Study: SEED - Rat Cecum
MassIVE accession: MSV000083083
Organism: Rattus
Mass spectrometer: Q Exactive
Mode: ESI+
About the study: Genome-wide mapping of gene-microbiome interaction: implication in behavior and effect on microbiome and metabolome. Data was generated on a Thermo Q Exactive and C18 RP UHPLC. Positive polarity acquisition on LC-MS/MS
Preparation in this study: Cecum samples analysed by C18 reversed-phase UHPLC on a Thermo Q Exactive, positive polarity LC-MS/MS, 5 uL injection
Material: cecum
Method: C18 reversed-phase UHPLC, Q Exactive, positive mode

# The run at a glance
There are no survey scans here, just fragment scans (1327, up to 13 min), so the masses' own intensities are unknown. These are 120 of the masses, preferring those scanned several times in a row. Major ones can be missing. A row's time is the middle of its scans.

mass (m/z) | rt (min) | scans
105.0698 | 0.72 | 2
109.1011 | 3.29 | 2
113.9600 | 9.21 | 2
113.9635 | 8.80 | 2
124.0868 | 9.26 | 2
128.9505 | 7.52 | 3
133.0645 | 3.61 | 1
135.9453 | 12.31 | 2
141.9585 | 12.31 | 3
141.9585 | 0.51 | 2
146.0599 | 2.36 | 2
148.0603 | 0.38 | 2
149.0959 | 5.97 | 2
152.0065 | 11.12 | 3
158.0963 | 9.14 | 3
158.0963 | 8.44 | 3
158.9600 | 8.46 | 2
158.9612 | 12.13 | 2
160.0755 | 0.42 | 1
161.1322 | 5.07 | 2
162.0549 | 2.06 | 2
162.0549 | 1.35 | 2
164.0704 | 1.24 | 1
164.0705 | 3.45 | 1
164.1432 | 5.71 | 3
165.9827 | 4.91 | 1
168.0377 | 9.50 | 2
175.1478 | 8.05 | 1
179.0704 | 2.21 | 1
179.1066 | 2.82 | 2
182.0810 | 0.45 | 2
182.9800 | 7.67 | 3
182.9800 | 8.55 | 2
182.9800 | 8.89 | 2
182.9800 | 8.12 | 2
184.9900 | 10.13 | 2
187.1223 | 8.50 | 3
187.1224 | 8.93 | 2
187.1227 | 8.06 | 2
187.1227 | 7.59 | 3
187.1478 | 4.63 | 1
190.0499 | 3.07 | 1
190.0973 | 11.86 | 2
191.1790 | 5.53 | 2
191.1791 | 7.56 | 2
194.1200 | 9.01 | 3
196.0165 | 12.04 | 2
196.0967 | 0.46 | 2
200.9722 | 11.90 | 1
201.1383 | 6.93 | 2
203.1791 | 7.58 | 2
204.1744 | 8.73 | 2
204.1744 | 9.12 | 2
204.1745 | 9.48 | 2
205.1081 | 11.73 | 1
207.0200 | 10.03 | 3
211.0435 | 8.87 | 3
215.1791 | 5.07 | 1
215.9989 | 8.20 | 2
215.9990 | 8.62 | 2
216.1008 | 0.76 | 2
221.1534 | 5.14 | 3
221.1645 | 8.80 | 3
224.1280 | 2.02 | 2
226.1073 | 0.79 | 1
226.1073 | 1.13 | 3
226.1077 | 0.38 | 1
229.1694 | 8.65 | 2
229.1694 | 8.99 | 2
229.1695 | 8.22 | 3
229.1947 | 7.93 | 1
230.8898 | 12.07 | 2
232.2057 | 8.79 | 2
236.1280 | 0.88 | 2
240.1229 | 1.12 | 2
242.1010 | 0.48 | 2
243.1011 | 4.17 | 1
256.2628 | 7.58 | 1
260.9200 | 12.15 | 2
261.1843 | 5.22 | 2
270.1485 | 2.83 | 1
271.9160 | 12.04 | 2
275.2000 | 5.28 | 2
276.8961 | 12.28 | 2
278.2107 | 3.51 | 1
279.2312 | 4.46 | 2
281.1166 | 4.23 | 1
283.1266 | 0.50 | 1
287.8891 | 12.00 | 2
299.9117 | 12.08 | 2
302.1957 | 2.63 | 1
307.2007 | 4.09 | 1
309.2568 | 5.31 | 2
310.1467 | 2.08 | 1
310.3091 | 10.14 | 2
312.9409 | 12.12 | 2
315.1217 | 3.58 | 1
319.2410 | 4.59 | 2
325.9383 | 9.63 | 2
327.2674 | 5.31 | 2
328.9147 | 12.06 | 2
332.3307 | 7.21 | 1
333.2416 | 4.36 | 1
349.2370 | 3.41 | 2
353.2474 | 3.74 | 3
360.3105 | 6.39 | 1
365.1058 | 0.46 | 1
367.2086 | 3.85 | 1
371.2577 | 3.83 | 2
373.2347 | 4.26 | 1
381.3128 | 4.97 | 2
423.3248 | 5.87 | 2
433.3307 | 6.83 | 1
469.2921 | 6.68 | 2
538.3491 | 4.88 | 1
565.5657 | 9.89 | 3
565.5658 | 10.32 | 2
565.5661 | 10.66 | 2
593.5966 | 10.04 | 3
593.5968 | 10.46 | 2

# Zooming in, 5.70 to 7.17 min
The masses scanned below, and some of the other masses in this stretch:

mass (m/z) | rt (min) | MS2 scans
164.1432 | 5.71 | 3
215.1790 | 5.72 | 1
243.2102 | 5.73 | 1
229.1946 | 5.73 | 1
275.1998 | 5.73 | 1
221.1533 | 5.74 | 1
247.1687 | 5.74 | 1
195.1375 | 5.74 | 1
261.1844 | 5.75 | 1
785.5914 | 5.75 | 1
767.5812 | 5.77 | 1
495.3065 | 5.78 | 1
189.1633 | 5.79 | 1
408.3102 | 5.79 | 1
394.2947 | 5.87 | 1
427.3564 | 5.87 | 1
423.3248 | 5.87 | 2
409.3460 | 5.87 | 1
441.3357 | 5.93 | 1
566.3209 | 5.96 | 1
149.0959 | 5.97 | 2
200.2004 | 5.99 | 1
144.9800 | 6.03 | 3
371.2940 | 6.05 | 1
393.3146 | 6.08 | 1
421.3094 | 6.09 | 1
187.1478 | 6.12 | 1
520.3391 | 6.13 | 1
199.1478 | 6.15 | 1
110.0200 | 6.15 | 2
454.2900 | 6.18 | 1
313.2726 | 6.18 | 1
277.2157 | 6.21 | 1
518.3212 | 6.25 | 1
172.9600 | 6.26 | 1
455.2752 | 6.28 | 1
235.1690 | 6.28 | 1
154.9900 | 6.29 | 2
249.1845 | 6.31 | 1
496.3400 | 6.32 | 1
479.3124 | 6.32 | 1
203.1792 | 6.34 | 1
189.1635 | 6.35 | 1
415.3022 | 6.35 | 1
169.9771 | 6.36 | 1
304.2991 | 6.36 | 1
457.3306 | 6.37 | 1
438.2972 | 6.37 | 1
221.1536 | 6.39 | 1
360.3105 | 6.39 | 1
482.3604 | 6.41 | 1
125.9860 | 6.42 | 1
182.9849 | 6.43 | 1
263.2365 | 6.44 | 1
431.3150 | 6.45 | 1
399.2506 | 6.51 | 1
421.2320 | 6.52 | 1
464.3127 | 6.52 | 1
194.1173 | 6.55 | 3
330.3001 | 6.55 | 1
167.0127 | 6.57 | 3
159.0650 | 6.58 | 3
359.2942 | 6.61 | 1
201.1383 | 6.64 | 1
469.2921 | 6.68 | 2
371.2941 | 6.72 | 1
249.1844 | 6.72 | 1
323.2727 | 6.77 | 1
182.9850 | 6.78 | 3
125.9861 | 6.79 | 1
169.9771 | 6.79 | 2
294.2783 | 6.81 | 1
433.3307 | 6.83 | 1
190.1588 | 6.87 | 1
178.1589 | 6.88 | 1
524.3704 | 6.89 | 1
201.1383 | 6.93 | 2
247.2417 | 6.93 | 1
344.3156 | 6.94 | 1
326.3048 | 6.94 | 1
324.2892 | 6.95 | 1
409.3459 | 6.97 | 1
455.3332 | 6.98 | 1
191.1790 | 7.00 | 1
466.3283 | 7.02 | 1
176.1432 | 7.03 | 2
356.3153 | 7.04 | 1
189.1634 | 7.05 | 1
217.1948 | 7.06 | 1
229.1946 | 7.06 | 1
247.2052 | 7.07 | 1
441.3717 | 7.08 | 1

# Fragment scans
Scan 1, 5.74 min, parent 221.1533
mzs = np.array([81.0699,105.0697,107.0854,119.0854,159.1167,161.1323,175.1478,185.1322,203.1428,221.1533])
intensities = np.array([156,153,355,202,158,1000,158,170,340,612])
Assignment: Composition C14H21O2+; not identified further.
Fragment ions:
- m/z 81.0699 C6H9+
- m/z 105.0697 C8H9+
- m/z 107.0854 C8H11+
- m/z 119.0854 C9H11+
- m/z 159.1167 C12H15+ (loss of C2H6O2)
- m/z 161.1323 C12H17+ (loss of C2H4O2)
- m/z 175.1478 C13H19+ (loss of CH2O2)
- m/z 185.1322 C14H17+ (loss of 2 H2O)
- m/z 203.1428 C14H19O+ (loss of H2O)
- m/z 221.1533 C14H21O2+ (precursor)

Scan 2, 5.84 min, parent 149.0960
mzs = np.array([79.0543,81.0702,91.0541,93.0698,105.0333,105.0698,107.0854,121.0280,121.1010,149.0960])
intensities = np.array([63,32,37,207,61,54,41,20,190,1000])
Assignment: Composition C10H13O+; not identified further.
Fragment ions:
- m/z 79.0543 C6H7+ (loss of C4H6O)
- m/z 81.0702 C6H9+ (loss of C4H4O)
- m/z 91.0541 C7H7+ (loss of C3H6O)
- m/z 93.0698 C7H9+ (loss of C3H4O)
- m/z 105.0333 C7H5O+ (loss of C3H8)
- m/z 105.0698 C8H9+ (loss of C2H4O)
- m/z 107.0854 C8H11+ (loss of C2H2O)
- m/z 121.1010 C9H13+ (loss of CO)
- m/z 149.0960 C10H13O+ (precursor)

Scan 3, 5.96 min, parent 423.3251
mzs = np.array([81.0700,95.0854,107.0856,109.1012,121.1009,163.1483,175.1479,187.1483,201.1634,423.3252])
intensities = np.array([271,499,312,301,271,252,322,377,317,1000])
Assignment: Composition C29H43O2+; not identified further.
Fragment ions:
- m/z 81.0700 C6H9+
- m/z 95.0854 C7H11+
- m/z 107.0856 C8H11+
- m/z 109.1012 C8H13+
- m/z 121.1009 C9H13+
- m/z 163.1483 C12H19+
- m/z 175.1479 C13H19+
- m/z 187.1483 C14H19+
- m/z 201.1634 C15H21+
- m/z 423.3252 C29H43O2+ (precursor)

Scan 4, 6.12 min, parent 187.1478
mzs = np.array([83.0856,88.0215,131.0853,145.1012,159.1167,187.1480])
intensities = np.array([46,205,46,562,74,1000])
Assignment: Composition C14H19+; not identified further.
Fragment ions:
- m/z 83.0856 C6H11+
- m/z 131.0853 C10H11+ (loss of C4H8)
- m/z 145.1012 C11H13+ (loss of C3H6)
- m/z 159.1167 C12H15+ (loss of C2H4)
- m/z 187.1480 C14H19+ (precursor)

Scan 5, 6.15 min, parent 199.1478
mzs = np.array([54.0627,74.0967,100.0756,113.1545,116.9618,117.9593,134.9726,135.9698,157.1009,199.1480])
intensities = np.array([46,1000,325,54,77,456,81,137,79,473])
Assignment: Composition C15H19+; not identified further. This scan alone may not settle the call. Some main peaks are unassigned, so the spectrum may be mixed.

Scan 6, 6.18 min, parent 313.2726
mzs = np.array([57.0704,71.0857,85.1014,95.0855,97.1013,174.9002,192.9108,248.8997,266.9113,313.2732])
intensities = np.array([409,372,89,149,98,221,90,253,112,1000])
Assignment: Composition C19H37O3+; not identified further. This scan alone may not settle the call.
Fragment ions:
- m/z 57.0704 C4H9+
- m/z 71.0857 C5H11+
- m/z 85.1014 C6H13+
- m/z 95.0855 C7H11+
- m/z 97.1013 C7H13+
- m/z 313.2732 C19H37O3+ (precursor)

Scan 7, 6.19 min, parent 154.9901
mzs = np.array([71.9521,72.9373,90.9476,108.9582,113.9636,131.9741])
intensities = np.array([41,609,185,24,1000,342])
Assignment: Likely inorganic or metal-containing ion.

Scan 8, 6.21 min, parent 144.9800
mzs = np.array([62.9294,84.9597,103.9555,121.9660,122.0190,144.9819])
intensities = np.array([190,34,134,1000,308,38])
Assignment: Likely inorganic or metal-containing ion.

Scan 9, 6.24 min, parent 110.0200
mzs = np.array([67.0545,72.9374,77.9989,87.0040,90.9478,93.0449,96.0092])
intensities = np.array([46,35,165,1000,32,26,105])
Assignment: Likely inorganic or metal-containing ion. This scan alone may not settle the call.

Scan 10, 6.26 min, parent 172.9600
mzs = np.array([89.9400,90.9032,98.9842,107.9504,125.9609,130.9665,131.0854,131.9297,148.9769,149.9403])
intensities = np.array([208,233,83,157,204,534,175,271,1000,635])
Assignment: Likely inorganic or metal-containing ion.

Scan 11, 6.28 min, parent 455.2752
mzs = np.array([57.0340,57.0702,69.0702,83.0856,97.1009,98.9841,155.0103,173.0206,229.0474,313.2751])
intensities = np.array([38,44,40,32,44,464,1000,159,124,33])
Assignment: A weak lead: LPG O-15:1, C21H43O8P, [M+H]+.
Fragment ions:
- m/z 57.0702 C4H9+
- m/z 69.0702 C5H9+
- m/z 97.1009 C7H13+
- m/z 98.9841 H4O4P+
- m/z 155.0103 C3H8O5P+
- m/z 173.0206 C3H10O6P+
- m/z 229.0474 C6H14O7P+

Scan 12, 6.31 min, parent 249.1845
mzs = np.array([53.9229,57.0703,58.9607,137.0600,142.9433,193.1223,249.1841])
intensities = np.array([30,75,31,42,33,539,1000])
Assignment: [M+H]+ of C16H24O2, probably 3',5'-Bis(tert-butyl)-4'-hydroxyacetophenone, CC(=O)c1cc(C(C)(C)C)c(O)c(C(C)(C)C)c1.
Fragment ions:
- m/z 57.0703 C4H9+ (piece *C(C)(C)C)
- m/z 137.0600 C8H9O2+
- m/z 193.1223 C12H17O2+ (piece *c1cc(C(C)=O)cc(C(C)(C)C)c1O)
- m/z 249.1841 C16H25O2+ (precursor)
Possible structures for C16H24O2 [M+H]+ (probability):
- 3',5'-Bis(tert-butyl)-4'-hydroxyacetophenone, CC(=O)c1cc(C(C)(C)C)c(O)c(C(C)(C)C)c1 0.75
- 1-(3,5-ditert-butyl-2-hydroxyphenyl)ethanone, CC(=O)c1cc(C(C)(C)C)cc(C(C)(C)C)c1O 0.03
- 7-tert-butyl-2,2,8-trimethyl-3,4-dihydrochromen-6-ol, Cc1c2c(cc(O)c1C(C)(C)C)CCC(C)(C)O2 0.03
- something else 0.19

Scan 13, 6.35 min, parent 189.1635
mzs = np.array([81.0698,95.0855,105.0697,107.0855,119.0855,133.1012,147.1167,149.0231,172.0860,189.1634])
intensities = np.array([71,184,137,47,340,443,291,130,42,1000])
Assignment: Composition C14H21+; not identified further.
Fragment ions:
- m/z 81.0698 C6H9+
- m/z 95.0855 C7H11+ (loss of C7H10)
- m/z 105.0697 C8H9+ (loss of C6H12)
- m/z 107.0855 C8H11+ (loss of C6H10)
- m/z 119.0855 C9H11+ (loss of C5H10)
- m/z 133.1012 C10H13+ (loss of C4H8)
- m/z 147.1167 C11H15+ (loss of C3H6)
- m/z 189.1634 C14H21+ (precursor)

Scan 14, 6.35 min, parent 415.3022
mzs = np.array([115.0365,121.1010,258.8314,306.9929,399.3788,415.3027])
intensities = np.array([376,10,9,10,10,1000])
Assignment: Ion formula probably C21H44NaO6+. This scan alone may not settle the call.
Fragment ions:
- m/z 115.0365 C3H8NaO3+
- m/z 415.3027 C21H44NaO6+ (precursor)

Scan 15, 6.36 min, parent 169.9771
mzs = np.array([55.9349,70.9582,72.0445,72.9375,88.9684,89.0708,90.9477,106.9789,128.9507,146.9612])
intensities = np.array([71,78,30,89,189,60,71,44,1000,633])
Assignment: Likely inorganic or metal-containing ion.

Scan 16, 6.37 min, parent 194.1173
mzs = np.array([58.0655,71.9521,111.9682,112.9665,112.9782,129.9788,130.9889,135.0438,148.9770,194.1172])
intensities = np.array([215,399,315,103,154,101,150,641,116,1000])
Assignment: Ion C11H16NO2+, likely [M]+ of C11H16NO2; structure open.

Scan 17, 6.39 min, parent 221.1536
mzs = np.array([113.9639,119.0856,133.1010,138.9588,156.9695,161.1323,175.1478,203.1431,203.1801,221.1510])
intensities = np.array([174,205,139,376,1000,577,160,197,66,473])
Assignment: Ion C14H21O2+, likely [M+H]+ of C14H20O2; structure open.

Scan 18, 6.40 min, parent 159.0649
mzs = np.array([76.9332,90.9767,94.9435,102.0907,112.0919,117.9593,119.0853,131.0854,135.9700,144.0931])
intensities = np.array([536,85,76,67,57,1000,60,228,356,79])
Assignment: Likely inorganic or metal-containing ion. This scan alone may not settle the call.

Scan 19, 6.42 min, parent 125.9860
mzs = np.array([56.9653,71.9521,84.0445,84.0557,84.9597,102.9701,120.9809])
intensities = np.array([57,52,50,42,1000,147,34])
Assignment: Reads as calcium adduct ion (CaC3H4NO2+).

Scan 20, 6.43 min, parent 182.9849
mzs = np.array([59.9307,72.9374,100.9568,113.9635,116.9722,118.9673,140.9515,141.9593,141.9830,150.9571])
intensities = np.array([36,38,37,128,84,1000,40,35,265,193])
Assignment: Likely inorganic or metal-containing ion.

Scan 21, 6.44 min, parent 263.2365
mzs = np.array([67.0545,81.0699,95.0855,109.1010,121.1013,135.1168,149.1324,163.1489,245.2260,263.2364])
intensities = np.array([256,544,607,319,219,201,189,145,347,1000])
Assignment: Composition C18H31O+; not identified further. Class: Fatty Acyls.
Fragment ions:
- m/z 67.0545 C5H7+
- m/z 81.0699 C6H9+
- m/z 95.0855 C7H11+
- m/z 109.1010 C8H13+
- m/z 121.1013 C9H13+
- m/z 135.1168 C10H15+
- m/z 149.1324 C11H17+
- m/z 163.1489 C12H19+
- m/z 245.2260 C18H29+ (loss of H2O)
- m/z 263.2364 C18H31O+ (precursor)

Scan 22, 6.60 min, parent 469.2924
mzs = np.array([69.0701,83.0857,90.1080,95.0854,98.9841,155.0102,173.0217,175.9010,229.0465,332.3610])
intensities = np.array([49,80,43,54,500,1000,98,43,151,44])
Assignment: Lipid LPG O-16:1 (C22H45O8P, [M+H]+); chains and positions are not fixed.
Fragment ions:
- m/z 69.0701 C5H9+
- m/z 83.0857 C6H11+
- m/z 95.0854 C7H11+
- m/z 98.9841 H4O4P+
- m/z 155.0102 C3H8O5P+
- m/z 173.0217 C3H10O6P+
- m/z 229.0465 C6H14O7P+

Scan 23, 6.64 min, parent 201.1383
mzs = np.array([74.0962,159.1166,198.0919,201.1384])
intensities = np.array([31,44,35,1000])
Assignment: Ion C13H17N2+, likely [M+H]+ of C13H16N2; structure open.
Fragment ions:
- m/z 74.0962 C4H12N+
- m/z 159.1166 C12H15+ (loss of CH2N2)
- m/z 201.1384 C13H17N2+ (precursor)
Possible structures for C13H16N2 [M+H]+ (probability):
- C=NC=NC1=C(C)C=CCC=CC=CC1 0.06
- 3,5-diazabicyclo[9.4.0]pentadeca-1(15),3,4,11,13-pentaene, C1=NCCCCCc2ccccc2CN=1 0.04
- C=C1C=CC=CCC=NC=CN(C)C=C1 0.04
- 2-[(1S)-1-(2,3-dimethylphenyl)ethyl]-1H-imidazole, Cc1cccc(C(C)c2ncc[nH]2)c1C 0.04
- something else 0.82

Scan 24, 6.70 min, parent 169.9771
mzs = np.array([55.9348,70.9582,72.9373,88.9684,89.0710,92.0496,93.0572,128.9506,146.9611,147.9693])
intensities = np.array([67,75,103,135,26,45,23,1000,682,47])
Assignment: Likely inorganic or metal-containing ion.

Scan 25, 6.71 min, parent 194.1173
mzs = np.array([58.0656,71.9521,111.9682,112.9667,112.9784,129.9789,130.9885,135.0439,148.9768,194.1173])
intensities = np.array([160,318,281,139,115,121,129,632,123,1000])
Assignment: Ion C11H16NO2+, likely [M]+ of C11H16NO2; structure open.

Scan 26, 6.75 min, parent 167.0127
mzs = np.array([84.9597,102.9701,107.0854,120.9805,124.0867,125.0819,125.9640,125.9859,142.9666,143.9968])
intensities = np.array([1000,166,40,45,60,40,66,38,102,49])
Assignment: Likely inorganic or metal-containing ion.

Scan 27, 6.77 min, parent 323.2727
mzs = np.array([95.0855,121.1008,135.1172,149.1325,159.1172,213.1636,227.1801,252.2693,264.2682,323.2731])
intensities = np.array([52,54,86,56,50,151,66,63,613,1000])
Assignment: Ion formula probably C24H35+. This scan alone may not settle the call.

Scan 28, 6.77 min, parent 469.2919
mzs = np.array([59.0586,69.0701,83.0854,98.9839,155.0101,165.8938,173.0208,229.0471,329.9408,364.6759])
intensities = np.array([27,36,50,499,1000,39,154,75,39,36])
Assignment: A weak lead: LPG O-16:1, C22H45O8P, [M+H]+.
Fragment ions:
- m/z 83.0854 C6H11+
- m/z 98.9839 H4O4P+
- m/z 155.0101 C3H8O5P+
- m/z 173.0208 C3H10O6P+
- m/z 229.0471 C6H14O7P+

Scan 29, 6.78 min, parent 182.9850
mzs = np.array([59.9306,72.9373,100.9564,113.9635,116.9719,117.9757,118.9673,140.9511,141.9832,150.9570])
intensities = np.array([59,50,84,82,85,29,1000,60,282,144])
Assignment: Likely inorganic or metal-containing ion.

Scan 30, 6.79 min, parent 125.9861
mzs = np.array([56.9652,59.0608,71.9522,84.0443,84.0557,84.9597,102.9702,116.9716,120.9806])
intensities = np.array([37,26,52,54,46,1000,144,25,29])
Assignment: Reads as calcium adduct ion (CaC3H4NO2+).

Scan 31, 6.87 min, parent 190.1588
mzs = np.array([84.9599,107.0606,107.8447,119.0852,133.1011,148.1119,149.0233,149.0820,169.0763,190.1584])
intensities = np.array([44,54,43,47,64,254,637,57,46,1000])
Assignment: Composition C13H20N+; not identified further.

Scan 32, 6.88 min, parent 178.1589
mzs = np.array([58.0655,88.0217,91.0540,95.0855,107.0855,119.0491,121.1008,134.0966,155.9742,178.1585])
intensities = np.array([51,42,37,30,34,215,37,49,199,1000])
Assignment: Ion formula probably C12H20N+.

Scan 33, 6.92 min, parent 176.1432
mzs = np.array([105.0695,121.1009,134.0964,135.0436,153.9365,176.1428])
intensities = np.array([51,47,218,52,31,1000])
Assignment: Composition C12H18N+; not identified further.
Fragment ions:
- m/z 105.0695 C8H9+ (loss of C4H9N)
- m/z 121.1009 C9H13+ (loss of C3H5N)
- m/z 134.0964 C9H12N+ (loss of C3H6)
- m/z 176.1428 C12H18N+ (precursor)

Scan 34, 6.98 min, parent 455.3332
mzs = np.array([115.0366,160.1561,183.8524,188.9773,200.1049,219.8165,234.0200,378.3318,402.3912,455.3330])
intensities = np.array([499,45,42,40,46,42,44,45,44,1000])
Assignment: Ion formula probably C24H48NaO6+.
Fragment ions:
- m/z 115.0366 C3H8NaO3+
- m/z 455.3330 C24H48NaO6+ (precursor)

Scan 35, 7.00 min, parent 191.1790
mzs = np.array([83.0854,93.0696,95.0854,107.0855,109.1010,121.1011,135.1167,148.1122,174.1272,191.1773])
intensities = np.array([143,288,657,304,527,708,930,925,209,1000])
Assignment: Precursor loses C4H8 to 135.1167. Low-mass fragments fit 135.1167 C10H15+, 121.1011 C9H13+, 109.1010 C8H13+, 107.0855 C8H11+, 95.0854 C7H11+, 93.0696 C7H9+, 83.0854 C6H11+. Formula: undetermined. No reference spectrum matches.

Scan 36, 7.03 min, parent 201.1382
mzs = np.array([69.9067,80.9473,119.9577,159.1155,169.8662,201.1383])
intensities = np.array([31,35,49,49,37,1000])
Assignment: Ion formula probably C13H17N2+. This scan alone may not settle the call.

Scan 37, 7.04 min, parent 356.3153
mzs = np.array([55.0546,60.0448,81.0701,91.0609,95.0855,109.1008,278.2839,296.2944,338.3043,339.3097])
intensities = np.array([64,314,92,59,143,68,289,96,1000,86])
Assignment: Likely the lipid Cer 21:1;O2 (C21H41NO3, [M+H]+).
Fragment ions:
- m/z 55.0546 C4H7+
- m/z 60.0448 C2H6NO+
- m/z 81.0701 C6H9+
- m/z 95.0855 C7H11+
- m/z 109.1008 C8H13+
- m/z 278.2839 C19H36N+ (loss of C2H6O3)
- m/z 296.2944 C19H38NO+ (loss of C2H4O2)
- m/z 338.3043 C21H40NO2+ (loss of H2O)

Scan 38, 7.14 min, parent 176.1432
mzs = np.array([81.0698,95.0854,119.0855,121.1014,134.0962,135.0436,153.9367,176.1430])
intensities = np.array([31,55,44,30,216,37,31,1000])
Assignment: Composition C12H18N+; not identified further.
Fragment ions:
- m/z 81.0698 C6H9+ (loss of C6H9N)
- m/z 95.0854 C7H11+ (loss of C5H7N)
- m/z 119.0855 C9H11+ (loss of C3H7N)
- m/z 121.1014 C9H13+ (loss of C3H5N)
- m/z 134.0962 C9H12N+ (loss of C3H6)
- m/z 176.1430 C12H18N+ (precursor)

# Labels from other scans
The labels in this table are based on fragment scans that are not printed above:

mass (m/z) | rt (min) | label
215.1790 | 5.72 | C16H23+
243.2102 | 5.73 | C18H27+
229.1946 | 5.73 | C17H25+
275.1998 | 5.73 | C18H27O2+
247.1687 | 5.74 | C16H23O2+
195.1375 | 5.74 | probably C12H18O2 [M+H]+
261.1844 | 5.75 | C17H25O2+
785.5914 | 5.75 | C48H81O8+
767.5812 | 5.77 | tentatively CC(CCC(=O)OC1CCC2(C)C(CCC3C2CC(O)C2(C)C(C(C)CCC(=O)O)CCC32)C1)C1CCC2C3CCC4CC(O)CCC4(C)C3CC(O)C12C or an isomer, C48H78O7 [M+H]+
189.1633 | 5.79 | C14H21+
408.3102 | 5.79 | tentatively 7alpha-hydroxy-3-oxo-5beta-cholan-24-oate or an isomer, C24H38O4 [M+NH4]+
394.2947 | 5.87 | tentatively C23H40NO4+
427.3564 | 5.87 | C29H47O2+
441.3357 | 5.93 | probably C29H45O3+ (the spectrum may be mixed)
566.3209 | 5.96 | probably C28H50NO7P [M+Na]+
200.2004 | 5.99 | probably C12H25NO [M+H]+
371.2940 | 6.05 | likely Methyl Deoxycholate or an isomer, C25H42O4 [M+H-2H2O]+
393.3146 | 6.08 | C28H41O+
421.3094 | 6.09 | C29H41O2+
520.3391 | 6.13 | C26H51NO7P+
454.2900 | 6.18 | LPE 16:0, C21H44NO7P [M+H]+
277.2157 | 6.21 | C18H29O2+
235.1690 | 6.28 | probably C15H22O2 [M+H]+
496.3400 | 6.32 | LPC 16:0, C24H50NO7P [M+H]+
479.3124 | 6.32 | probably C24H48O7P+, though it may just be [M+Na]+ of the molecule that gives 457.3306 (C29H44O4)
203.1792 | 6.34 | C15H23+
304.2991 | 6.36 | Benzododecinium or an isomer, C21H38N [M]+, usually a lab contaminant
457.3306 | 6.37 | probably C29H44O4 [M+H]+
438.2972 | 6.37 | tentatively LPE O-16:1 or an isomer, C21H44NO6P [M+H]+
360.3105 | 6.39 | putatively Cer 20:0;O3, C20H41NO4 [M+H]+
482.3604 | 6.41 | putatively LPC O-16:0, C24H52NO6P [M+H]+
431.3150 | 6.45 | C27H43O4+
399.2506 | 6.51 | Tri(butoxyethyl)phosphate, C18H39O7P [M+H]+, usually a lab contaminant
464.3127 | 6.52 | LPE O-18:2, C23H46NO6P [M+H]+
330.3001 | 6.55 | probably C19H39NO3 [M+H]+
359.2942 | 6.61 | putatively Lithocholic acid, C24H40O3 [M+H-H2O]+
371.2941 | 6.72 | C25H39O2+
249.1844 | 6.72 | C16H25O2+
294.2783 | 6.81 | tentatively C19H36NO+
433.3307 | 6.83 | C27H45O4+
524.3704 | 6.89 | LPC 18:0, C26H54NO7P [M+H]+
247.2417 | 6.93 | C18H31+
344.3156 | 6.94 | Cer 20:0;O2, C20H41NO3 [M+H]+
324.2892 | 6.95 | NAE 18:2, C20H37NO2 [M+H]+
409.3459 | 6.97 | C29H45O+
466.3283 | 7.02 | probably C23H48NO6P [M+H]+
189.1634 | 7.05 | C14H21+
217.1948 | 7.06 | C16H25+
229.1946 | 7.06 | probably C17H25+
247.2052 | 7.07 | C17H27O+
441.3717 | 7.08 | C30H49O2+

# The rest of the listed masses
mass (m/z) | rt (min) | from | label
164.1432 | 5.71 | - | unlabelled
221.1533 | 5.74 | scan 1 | C14H21O2+
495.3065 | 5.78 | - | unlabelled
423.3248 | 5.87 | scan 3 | C29H43O2+
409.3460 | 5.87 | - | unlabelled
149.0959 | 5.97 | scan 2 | C10H13O+
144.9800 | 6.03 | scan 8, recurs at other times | probably an inorganic or metal-containing ion (perhaps background, or a peak's tail)
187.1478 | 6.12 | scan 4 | C14H19+
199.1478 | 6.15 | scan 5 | probably C15H19+ (the spectrum may be mixed)
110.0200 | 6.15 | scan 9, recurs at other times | probably an inorganic or metal-containing ion (perhaps background, or a peak's tail)
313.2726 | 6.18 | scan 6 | probably C19H37O3+
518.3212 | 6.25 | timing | probably [M+Na]+ of the molecule that gives 496.3400 (LPC 16:0)
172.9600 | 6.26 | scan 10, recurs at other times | probably an inorganic or metal-containing ion (perhaps background, or a peak's tail)
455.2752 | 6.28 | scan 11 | tentatively LPG O-15:1, C21H43O8P [M+H]+
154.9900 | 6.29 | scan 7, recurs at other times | probably an inorganic or metal-containing ion (perhaps background, or a peak's tail)
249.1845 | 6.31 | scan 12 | likely 3',5'-Bis(tert-butyl)-4'-hydroxyacetophenone, C16H24O2 [M+H]+, usually a lab contaminant
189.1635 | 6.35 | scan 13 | C14H21+
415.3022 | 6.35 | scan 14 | tentatively C21H44NaO6+
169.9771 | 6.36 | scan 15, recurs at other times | probably an inorganic or metal-containing ion (perhaps background, or a peak's tail)
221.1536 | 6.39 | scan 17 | probably C14H20O2 [M+H]+
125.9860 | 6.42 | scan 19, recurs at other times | probably a calcium adduct ion (perhaps background, or a peak's tail)
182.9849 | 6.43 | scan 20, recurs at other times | probably an inorganic or metal-containing ion (perhaps background, or a peak's tail)
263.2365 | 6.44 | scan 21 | C18H31O+
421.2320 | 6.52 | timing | probably [M+Na]+ of the molecule that gives 399.2506 (Tri(butoxyethyl)phosphate), usually a lab contaminant
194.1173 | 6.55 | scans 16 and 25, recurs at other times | probably C11H16NO2 [M]+ (perhaps background, or a peak's tail)
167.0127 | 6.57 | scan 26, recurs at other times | probably an inorganic or metal-containing ion (perhaps background, or a peak's tail)
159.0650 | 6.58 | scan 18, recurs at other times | probably an inorganic or metal-containing ion (perhaps background, or a peak's tail)
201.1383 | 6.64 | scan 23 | probably C13H16N2 [M+H]+
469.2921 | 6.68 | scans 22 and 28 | LPG O-16:1, C22H45O8P [M+H]+
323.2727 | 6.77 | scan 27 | tentatively C24H35+
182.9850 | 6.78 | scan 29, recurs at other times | probably an inorganic or metal-containing ion (perhaps background, or a peak's tail)
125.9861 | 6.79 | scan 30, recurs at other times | probably a calcium adduct ion (perhaps background, or a peak's tail)
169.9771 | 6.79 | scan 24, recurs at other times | probably an inorganic or metal-containing ion (perhaps background, or a peak's tail)
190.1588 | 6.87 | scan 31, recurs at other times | probably C13H20N+ (perhaps background, or a peak's tail)
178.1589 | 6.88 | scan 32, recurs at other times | tentatively C12H20N+ (perhaps background, or a peak's tail)
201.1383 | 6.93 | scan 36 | tentatively C13H17N2+
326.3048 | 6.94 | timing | probably [M+H-H2O]+ of the molecule that gives 344.3156 (Cer 20:0;O2)
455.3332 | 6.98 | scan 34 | tentatively C24H48NaO6+
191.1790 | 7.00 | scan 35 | unlabelled
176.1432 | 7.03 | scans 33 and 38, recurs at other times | C12H18N+ (perhaps background, or a peak's tail)
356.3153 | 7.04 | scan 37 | likely Cer 21:1;O2, C21H41NO3 [M+H]+

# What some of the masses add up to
- At 6.32 min, 2 masses probably come from one molecule, LPC 16:0 (C24H50NO7P): 496.3400 [M+H]+ and 518.3212 [M+Na]+.
- At 6.51 min, 2 masses probably come from one molecule, Tri(butoxyethyl)phosphate (C18H39O7P), usually a lab contaminant: 399.2506 [M+H]+ and 421.2320 [M+Na]+.
- At 6.94 min, 2 masses probably come from one molecule, Cer 20:0;O2 (C20H41NO3): 344.3156 [M+H]+ and 326.3048 [M+H-H2O]+.